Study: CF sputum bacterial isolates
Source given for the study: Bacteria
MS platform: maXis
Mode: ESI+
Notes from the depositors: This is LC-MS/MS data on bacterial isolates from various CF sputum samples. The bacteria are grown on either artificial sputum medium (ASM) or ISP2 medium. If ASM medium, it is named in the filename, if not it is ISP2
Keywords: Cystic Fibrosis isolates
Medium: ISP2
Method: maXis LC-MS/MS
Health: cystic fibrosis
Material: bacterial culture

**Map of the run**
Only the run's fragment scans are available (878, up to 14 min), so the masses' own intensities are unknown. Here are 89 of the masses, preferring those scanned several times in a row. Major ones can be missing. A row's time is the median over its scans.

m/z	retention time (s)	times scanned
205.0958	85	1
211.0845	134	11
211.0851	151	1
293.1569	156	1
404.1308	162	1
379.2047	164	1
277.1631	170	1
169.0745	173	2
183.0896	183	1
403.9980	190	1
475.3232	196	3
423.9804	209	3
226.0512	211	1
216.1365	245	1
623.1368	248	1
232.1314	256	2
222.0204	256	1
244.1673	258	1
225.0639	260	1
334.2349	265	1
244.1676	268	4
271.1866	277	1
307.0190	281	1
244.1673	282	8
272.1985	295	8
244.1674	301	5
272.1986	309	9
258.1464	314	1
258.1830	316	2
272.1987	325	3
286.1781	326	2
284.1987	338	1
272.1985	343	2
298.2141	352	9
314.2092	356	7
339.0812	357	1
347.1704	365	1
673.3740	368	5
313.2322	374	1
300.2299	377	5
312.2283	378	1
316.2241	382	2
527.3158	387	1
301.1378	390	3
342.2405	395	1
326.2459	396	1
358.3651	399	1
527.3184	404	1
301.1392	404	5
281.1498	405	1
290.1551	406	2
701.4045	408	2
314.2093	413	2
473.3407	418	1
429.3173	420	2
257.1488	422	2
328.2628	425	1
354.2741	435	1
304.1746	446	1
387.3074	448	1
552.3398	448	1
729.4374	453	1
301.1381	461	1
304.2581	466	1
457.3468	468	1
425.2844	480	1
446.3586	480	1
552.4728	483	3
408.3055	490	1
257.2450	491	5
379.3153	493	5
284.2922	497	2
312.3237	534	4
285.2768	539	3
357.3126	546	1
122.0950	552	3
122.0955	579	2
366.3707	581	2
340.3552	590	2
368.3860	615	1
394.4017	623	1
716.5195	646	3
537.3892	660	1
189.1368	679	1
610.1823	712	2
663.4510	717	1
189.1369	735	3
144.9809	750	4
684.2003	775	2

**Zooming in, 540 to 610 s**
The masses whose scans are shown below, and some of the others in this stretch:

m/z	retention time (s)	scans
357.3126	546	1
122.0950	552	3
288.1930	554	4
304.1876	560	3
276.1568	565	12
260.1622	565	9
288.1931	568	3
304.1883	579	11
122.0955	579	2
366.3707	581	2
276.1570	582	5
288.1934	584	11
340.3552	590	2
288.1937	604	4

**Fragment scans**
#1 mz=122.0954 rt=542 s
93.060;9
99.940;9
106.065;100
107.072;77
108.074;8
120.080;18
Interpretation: Tentatively N,N-Dimethylaniline, CN(C)c1ccccc1 (C8H11N, [M+H]+). Confidence 0.52. Class: Pyridines and derivatives.
Structure candidates for C8H11N [M+H]+, most likely first: 52% N,N-Dimethylaniline, CN(C)c1ccccc1; 5% 2,4,6-Trimethylpyridine, Cc1cc(C)nc(C)c1; 43% something else
Peaks: m/z 106.065 C7H8N+ (loss of CH4)

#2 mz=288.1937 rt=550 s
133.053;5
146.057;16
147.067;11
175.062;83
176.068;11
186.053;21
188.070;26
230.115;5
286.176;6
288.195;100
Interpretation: Ion formula C18H26NO2+; adduct and structure open. Confidence 1.00. Class: Quinolines and derivatives.
Peaks: m/z 147.067 C9H9NO+•; m/z 288.195 C18H26NO2+ (precursor)

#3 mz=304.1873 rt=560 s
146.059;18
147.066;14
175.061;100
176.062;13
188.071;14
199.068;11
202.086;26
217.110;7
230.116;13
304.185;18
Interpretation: Ion formula probably C18H26NO3+. This scan alone may not settle the call.

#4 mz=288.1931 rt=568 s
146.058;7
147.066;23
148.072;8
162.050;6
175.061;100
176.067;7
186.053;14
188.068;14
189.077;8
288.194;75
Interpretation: Ion formula probably C18H26NO2+. Some main peaks are unassigned, so the spectrum may be mixed.

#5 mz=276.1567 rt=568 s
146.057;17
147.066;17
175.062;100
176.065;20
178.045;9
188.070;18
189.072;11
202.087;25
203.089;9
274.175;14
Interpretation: Ion formula probably C16H22NO3+.

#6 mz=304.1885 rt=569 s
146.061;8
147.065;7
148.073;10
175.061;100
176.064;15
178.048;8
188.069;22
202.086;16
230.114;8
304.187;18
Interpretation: Ion formula probably C18H26NO3+.

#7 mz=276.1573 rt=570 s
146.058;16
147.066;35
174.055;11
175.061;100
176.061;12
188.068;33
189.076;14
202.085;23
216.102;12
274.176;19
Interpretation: Ion formula probably C16H22NO3+. Some main peaks are unassigned, so the spectrum may be mixed.

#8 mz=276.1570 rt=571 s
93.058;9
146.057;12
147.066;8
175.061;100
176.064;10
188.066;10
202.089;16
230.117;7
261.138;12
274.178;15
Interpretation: Ion formula probably C16H22NO3+.

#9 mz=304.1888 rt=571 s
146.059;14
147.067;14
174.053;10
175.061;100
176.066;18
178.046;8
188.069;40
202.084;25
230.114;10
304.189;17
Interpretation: Ion formula probably C18H26NO3+.

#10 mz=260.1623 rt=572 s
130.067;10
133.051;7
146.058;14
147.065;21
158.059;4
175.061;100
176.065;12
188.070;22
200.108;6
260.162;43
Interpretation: Ion formula probably C16H22NO2+. Some main peaks are unassigned, so the spectrum may be mixed.

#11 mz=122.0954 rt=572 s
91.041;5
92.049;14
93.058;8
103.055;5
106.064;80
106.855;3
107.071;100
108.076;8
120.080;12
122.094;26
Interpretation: Tentatively N,N-Dimethylaniline, CN(C)c1ccccc1 (C8H11N, [M+H]+).

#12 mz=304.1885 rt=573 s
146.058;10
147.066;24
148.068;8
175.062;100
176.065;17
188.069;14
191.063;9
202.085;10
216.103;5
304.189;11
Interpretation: Ion formula probably C18H26NO3+. Confidence 0.81.

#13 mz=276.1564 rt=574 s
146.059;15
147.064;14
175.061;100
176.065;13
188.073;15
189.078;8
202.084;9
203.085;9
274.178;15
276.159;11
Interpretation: Ion formula C16H22NO3+; adduct and structure open. This scan alone may not settle the call. Some main peaks are unassigned, so the spectrum may be mixed.

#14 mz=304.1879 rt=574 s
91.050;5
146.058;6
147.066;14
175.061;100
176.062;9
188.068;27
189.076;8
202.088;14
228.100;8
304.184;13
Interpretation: Ion formula probably C18H26NO3+.

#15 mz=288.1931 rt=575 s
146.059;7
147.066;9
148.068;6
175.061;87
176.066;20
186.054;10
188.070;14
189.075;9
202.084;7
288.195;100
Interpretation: Ion formula C18H26NO2+; adduct and structure open. This scan alone may not settle the call.

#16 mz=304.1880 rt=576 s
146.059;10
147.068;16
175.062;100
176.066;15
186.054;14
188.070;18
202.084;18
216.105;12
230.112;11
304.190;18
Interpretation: Ion formula probably C18H26NO3+. Confidence 0.80.
Peaks: m/z 147.068 C9H9NO+•; m/z 304.190 C18H26NO3+ (precursor)

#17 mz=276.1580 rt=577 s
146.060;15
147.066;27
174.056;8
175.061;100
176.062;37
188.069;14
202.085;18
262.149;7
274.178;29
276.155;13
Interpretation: Ion C16H22NO3+, likely [M+H]+ of C16H21NO3; structure open. Some main peaks are unassigned, so the spectrum may be mixed.

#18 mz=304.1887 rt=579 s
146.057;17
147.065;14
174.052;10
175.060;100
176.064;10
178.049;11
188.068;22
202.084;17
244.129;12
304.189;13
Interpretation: Ion formula probably C18H26NO3+. Some main peaks are unassigned, so the spectrum may be mixed.

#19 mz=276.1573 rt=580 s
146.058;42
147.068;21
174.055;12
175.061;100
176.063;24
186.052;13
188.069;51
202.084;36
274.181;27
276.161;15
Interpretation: Ion formula probably C16H22NO3+. Some main peaks are unassigned, so the spectrum may be mixed.

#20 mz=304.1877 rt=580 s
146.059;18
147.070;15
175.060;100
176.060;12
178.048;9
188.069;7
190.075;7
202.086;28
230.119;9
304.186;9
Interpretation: Ion formula probably C18H26NO3+. Some main peaks are unassigned, so the spectrum may be mixed.

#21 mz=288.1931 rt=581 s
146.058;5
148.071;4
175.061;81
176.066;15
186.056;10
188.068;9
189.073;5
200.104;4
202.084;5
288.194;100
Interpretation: Ion formula C18H26NO2+; adduct and structure open. This scan alone may not settle the call.

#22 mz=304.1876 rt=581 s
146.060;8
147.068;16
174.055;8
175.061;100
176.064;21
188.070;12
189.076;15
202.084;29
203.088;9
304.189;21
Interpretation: Ion formula probably C18H26NO3+. This scan alone may not settle the call. Some main peaks are unassigned, so the spectrum may be mixed.

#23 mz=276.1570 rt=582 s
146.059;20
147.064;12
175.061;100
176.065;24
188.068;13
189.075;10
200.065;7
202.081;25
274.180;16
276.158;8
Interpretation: Ion formula probably C16H22NO3+. Some main peaks are unassigned, so the spectrum may be mixed.

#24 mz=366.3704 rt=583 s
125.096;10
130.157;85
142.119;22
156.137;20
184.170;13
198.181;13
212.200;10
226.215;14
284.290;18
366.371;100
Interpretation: Ion C24H48NO+, likely [M+H]+ of C24H47NO; structure open.

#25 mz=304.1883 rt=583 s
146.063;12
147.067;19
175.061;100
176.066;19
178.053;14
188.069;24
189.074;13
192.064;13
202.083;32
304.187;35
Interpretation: Ion formula probably C18H26NO3+.

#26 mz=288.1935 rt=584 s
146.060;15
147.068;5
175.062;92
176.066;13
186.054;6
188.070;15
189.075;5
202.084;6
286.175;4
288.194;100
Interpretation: Ion formula C18H26NO2+; adduct and structure open.

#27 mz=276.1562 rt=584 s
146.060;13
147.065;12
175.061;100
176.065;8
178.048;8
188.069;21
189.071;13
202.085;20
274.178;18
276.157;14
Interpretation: Ion formula C16H22NO3+; adduct and structure open. This scan alone may not settle the call.

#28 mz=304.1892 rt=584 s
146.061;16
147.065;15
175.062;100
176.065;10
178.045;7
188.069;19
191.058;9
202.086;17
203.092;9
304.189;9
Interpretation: Ion formula probably C18H26NO3+.

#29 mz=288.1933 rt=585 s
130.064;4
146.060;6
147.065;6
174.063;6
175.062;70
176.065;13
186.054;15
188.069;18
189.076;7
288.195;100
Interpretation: Ion formula C18H26NO2+; adduct and structure open. Confidence 0.98. Class: Quinolines and derivatives. This scan alone may not settle the call.
Peaks: m/z 130.064 C9H8N+; m/z 146.060 C9H8NO+; m/z 288.195 C18H26NO2+ (precursor)

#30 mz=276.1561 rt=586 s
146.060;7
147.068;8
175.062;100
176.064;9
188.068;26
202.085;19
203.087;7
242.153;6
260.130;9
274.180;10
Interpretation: Ion formula C16H22NO3+; adduct and structure open. This scan alone may not settle the call.

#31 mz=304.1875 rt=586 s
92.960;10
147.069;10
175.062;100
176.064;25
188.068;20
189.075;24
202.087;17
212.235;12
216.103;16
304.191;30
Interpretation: Ion formula probably C18H26NO3+. This scan alone may not settle the call.

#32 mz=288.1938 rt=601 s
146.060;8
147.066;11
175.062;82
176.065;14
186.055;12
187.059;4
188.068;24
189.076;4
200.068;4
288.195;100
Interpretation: Ion formula C18H26NO2+; adduct and structure open. Confidence 1.00. Class: Quinolines and derivatives.
Peaks: m/z 146.060 C9H8NO+; m/z 288.195 C18H26NO2+ (precursor)

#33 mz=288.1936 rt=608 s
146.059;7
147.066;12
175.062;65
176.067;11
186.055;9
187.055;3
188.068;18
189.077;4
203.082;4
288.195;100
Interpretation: Ion formula C18H26NO2+; adduct and structure open. Confidence 1.00. Class: Quinolines and derivatives.

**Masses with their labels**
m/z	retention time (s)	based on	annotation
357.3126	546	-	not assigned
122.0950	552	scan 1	tentatively N,N-Dimethylaniline, C8H11N [M+H]+, usually a lab contaminant
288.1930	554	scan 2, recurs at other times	C18H26NO2+ (perhaps background, or a peak's tail)
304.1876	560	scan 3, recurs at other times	tentatively C18H26NO3+ (perhaps background, or a peak's tail)
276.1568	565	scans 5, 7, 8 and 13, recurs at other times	tentatively C16H22NO3+ (perhaps background, or a peak's tail)
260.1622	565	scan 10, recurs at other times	tentatively C16H22NO2+ (the spectrum may be mixed) (perhaps background, or a peak's tail)
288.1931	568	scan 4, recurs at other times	tentatively C18H26NO2+ (the spectrum may be mixed) (perhaps background, or a peak's tail)
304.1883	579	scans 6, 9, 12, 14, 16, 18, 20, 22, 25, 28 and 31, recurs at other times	tentatively C18H26NO3+ (perhaps background, or a peak's tail)
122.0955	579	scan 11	tentatively N,N-Dimethylaniline, C8H11N [M+H]+, usually a lab contaminant
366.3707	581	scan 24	probably C24H47NO [M+H]+
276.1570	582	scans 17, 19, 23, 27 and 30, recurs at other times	probably C16H21NO3 [M+H]+ (the spectrum may be mixed) (perhaps background, or a peak's tail)
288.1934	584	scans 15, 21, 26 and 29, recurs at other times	probably C18H26NO2+ (perhaps background, or a peak's tail)
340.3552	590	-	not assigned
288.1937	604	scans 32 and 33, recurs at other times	C18H26NO2+ (perhaps background, or a peak's tail)